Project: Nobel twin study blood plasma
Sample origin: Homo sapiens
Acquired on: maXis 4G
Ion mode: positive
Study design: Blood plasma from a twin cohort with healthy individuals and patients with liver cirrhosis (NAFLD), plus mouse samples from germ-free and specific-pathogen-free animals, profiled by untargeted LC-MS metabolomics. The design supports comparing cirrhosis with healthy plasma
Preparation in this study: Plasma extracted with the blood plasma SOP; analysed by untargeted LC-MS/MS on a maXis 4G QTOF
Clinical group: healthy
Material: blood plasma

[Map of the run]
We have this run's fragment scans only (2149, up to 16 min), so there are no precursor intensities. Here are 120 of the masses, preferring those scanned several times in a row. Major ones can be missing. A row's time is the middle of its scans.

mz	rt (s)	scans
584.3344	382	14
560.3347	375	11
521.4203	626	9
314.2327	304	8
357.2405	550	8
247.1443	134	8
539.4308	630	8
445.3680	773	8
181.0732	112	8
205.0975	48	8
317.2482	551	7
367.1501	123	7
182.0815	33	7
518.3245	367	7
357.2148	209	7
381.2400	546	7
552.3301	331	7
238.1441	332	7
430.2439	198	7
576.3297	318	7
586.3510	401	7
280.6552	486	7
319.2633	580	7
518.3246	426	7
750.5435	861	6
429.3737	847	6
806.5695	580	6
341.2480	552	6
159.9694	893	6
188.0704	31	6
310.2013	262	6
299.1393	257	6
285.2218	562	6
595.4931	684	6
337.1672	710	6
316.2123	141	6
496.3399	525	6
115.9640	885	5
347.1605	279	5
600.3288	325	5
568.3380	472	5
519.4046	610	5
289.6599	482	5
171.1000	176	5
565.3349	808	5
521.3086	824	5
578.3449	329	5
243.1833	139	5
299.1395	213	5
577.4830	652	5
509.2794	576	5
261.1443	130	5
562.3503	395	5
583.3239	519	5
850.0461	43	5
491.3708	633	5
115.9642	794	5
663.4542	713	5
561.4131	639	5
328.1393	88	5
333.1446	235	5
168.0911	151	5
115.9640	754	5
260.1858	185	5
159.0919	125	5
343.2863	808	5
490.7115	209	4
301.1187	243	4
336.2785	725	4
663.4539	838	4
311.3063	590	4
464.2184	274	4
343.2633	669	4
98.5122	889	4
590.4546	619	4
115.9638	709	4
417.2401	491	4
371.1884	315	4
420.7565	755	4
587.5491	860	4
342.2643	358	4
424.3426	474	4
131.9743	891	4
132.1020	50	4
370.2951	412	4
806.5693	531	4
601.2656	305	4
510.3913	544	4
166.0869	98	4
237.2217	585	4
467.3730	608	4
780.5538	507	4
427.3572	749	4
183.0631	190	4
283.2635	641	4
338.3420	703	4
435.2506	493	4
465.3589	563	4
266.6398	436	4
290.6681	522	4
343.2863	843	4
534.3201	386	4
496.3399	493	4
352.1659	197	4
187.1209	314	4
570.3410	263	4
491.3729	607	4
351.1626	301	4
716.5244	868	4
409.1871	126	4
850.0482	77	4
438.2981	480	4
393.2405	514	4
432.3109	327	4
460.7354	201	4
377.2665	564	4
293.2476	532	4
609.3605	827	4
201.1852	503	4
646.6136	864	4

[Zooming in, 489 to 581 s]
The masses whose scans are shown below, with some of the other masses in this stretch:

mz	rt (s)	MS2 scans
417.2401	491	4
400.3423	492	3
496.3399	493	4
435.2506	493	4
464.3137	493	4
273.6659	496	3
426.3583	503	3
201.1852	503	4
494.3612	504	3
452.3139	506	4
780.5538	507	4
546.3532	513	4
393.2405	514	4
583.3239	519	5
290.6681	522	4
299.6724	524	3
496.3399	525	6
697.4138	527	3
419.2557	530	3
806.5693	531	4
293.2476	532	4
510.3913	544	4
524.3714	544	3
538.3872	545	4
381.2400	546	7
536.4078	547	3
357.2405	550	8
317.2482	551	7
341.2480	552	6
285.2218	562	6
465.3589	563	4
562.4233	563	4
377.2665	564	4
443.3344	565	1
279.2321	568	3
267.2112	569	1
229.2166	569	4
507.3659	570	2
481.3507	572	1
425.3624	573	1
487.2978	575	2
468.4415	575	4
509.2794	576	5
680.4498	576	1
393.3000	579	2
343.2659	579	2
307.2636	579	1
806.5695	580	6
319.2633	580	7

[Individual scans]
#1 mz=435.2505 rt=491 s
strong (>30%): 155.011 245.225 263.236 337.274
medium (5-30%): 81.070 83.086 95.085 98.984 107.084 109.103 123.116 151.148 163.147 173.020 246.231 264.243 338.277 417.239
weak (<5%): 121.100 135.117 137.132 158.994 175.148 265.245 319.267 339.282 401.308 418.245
A weak lead: LPA 18:2, C21H39O7P, [M+H]+.
Assigned peaks: 81.070: C6H9+ | 83.086: C6H11+ | 95.085: C7H11+ | 98.984: H4O4P+ | 123.116: C9H15+ | 151.148: C11H19+ | 155.011: C3H8O5P+ | 163.147: C12H19+ | 173.020: C3H10O6P+ | 175.148: C13H19+ | 263.236: C18H31O+ | 337.274: C21H37O3+ | 417.239: C21H38O6P+

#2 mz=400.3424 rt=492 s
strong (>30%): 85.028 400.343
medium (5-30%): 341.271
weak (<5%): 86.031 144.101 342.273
Ion formula C23H46NO4+; adduct and structure open. Class: Fatty Acyls. A better scan would help confirm this.
Assigned peaks: 85.028: C4H5O2+ | 400.343: precursor

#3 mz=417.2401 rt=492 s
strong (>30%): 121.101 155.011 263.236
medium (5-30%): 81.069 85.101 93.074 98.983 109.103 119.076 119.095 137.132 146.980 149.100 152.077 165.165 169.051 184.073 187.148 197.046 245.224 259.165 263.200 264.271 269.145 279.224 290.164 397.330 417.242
Elutes with scan 1, and the two masses fit one molecule, C21H39O7P, as [M+H]+ there and [M+H-H2O]+ here. The ion is then C21H38O6P+.
Assigned peaks: 85.101: C6H13+ | 98.983: H4O4P+ | 121.101: C9H13+ | 137.132: C10H17+ | 155.011: C3H8O5P+ | 187.148: C14H19+ | 263.236: C18H31O+ | 417.242: precursor
Chance of each structure for C21H37O6P [M+H]+: CPA(18:2(9Z,12Z)/0:0), CCCCCC=CCC=CCCCCCCCC(=O)OCC1COP(=O)(O)O1, p=0.22 | 1-O-(9Z,12Z,15Z)-octadecatrienylglycerone 3-phosphate, CCC=CCC=CCC=CCCCCCCCCOCC(=O)COP(=O)(O)O, p=0.05 | not listed, p=0.73

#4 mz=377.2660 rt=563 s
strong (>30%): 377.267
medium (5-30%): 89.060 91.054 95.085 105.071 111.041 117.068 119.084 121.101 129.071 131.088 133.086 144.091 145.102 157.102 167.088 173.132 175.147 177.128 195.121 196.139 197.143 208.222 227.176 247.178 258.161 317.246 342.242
Ion formula C21H38NaO4+; adduct and structure open. This ion alone may not settle the call.

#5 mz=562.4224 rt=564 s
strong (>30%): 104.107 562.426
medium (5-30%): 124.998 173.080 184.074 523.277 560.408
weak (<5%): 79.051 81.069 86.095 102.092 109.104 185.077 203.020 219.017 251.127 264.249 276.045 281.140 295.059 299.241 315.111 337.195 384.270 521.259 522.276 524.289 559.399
A weak lead: LPC O-22:2, C30H60NO6P, [M+H]+.
Assigned peaks: 104.107: C5H14NO+ | 184.074: C5H15NO4P+ | 562.426: precursor

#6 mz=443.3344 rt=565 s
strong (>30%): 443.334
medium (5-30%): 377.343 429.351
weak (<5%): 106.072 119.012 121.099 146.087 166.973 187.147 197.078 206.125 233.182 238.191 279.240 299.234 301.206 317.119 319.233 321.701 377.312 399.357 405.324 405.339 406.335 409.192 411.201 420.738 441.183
Ion formula probably C23H48NaO6+. This ion alone may not settle the call.

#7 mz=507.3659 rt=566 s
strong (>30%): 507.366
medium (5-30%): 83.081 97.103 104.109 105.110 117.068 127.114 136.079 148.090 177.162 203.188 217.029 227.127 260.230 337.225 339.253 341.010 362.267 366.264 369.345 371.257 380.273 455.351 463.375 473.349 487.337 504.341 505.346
Ion formula probably C28H52NaO6+. A better scan would help confirm this.

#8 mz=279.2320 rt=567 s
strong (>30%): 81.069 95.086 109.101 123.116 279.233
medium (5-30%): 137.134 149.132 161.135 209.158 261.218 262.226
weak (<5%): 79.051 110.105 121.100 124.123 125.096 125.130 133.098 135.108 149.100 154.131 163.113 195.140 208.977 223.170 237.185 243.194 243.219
Ion formula C18H31O2+; adduct and structure open. A better scan would help confirm this.
Assigned peaks: 81.069: C6H9+ | 95.086: C7H11+ | 109.101: C8H13+ | 125.096: C8H13O+ | 149.132: C11H17+ | 223.170: C14H23O2+ | 237.185: C15H25O2+ | 279.233: precursor

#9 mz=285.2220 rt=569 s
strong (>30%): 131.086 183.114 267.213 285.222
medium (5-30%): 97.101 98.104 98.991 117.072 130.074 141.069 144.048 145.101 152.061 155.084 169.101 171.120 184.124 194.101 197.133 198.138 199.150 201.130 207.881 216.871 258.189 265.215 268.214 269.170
Ion formula C20H29O+; adduct and structure open. A better scan would help confirm this.

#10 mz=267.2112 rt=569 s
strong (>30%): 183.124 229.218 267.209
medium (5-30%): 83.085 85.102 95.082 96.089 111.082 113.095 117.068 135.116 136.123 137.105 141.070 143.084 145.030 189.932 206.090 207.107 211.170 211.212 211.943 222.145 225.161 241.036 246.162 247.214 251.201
Ion formula probably C20H27+. A better scan would help confirm this. Some main peaks are unassigned, so the spectrum may be mixed.

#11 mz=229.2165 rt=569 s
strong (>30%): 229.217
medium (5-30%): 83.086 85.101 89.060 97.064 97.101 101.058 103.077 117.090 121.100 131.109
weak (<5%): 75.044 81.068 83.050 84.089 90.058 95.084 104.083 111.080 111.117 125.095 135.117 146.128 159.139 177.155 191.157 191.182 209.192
Ion formula C14H29O2+; adduct and structure open. Class: Fatty Acyls. A better scan would help confirm this.
Assigned peaks: 75.044: C3H7O2+ | 83.050: C5H7O+ | 83.086: C6H11+ | 85.101: C6H13+ | 97.064: C6H9O+ | 97.101: C7H13+ | 111.080: C7H11O+ | 111.117: C8H15+ | 117.090: C6H13O2+ | 159.139: C9H19O2+ | 229.217: precursor

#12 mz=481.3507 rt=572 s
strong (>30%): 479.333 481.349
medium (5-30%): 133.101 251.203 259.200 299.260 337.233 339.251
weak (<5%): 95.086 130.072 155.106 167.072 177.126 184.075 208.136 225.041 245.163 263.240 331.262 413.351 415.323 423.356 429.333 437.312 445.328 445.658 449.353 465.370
Ion formula probably C26H50NaO6+. A better scan would help confirm this.

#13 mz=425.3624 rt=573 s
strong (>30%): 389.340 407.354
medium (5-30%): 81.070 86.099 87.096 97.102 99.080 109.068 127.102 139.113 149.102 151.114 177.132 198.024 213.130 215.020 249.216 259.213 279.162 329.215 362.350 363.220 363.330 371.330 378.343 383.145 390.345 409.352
Ion formula C26H49O4+; adduct and structure open.

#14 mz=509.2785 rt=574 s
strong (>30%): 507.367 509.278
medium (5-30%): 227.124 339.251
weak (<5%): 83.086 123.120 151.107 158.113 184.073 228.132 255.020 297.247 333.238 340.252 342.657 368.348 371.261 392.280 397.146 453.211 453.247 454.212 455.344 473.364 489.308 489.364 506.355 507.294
Ion formula probably C29H43NaO4P+. This ion alone may not settle the call.

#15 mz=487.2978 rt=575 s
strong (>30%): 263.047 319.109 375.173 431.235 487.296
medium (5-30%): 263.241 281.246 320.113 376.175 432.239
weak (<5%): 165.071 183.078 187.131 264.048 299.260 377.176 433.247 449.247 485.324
C29H44O4P+; most likely C29H43O4P as [M+H]+. No structure assigned. A better scan would help confirm this.
Assigned peaks: 263.047: C13H12O4P+ | 319.109: C17H20O4P+ | 375.173: C21H28O4P+ | 431.235: C25H36O4P+ | 487.296: precursor
Chance of each structure for C29H43O4P [M+H]+: CC(C)(C)c1cc2c(c(C(C)(C)C)c1)OP(=O)(O)Oc1c(cc(C(C)(C)C)cc1C(C)(C)C)C2, p=0.32 | not listed, p=0.68

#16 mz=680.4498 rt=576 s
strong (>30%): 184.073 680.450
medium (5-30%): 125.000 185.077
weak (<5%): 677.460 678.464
C34H67NO10P+; most likely C34H66NO10P as [M+H]+. No structure assigned. Class: Glycerophospholipids. A better scan would help confirm this.
Assigned peaks: 125.000: C2H6O4P+ | 184.073: C5H15NO4P+ | 680.450: precursor

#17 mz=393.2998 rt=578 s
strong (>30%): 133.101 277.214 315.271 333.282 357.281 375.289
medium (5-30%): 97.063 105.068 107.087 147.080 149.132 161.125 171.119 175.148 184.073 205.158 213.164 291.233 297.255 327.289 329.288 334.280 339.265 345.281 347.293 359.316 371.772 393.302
Ion formula probably C24H41O4+.

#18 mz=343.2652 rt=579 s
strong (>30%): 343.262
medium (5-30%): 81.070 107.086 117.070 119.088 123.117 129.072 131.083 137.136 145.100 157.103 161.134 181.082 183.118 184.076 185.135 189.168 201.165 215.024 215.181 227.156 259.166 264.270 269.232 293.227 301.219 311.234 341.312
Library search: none. No confident formula. Neutral losses: C3H6 to 301.219. Small ions: 123.117 C9H15+, 117.070 C9H9+, 81.070 C6H9+.

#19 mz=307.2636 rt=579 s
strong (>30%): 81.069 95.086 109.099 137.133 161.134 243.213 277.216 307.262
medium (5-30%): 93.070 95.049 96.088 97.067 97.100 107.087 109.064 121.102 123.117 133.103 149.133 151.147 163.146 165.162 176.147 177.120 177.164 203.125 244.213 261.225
A weak lead: FA 18:3 ethyl ester, C20H34O2, [M+H]+.
Assigned peaks: 81.069: C6H9+ | 93.070: C7H9+ | 95.049: C6H7O+ | 95.086: C7H11+ | 109.064: C7H9O+ | 121.102: C9H13+ | 123.117: C9H15+ | 137.133: C10H17+ | 149.133: C11H17+ | 151.147: C11H19+ | 177.164: C13H21+ | 277.216: C18H29O2+ | 307.262: precursor

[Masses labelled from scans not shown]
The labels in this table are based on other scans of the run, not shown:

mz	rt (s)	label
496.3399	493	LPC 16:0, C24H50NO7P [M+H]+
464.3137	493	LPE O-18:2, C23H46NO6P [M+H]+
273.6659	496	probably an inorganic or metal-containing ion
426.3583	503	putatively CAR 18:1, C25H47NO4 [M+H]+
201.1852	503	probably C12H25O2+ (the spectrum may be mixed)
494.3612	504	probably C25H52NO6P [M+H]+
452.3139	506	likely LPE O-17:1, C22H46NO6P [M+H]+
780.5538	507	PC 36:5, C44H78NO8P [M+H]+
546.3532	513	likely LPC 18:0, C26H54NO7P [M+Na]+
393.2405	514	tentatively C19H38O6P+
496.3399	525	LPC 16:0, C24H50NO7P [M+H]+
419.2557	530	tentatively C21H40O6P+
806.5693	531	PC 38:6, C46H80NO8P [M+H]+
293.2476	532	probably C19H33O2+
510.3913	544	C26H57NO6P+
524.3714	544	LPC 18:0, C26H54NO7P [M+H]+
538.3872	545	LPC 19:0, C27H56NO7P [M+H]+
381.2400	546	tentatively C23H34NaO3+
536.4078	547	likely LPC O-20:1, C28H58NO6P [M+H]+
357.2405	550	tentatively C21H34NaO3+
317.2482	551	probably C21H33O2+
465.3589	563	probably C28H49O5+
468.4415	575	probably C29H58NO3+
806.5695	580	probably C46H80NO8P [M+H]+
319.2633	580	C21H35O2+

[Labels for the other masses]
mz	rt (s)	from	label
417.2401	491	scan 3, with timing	probably [M+H-H2O]+ of the molecule that gives 435.2506 (tentatively LPA 18:2)
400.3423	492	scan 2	probably C23H46NO4+
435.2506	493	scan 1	tentatively LPA 18:2, C21H39O7P [M+H]+
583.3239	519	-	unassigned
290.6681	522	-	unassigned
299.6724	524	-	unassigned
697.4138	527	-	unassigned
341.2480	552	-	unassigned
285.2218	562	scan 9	probably C20H29O+
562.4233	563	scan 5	tentatively LPC O-22:2, C30H60NO6P [M+H]+
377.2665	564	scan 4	probably C21H38NaO4+
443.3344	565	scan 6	tentatively C23H48NaO6+
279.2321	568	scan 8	probably C18H31O2+
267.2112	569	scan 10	tentatively C20H27+ (the spectrum may be mixed)
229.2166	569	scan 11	probably C14H29O2+
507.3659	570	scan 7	tentatively C28H52NaO6+
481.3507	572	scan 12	tentatively C26H50NaO6+
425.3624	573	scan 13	probably C26H49O4+
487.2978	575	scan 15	probably C29H43O4P [M+H]+
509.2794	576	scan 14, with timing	probably [M+Na]+ of the molecule that gives 487.2978 (C29H43O4P)
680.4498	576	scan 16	probably C34H66NO10P [M+H]+
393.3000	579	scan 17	tentatively C24H41O4+
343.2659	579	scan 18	unassigned
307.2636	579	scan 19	tentatively FA 18:3 ethyl ester, C20H34O2 [M+H]+

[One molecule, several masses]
- At 493 s, 2 masses probably come from one molecule, tentatively LPA 18:2 (C21H39O7P): 435.2506 [M+H]+ and 417.2401 [M+H-H2O]+.
- At 575 s, 2 masses probably come from one molecule, C29H43O4P: 487.2978 [M+H]+ and 509.2794 [M+Na]+.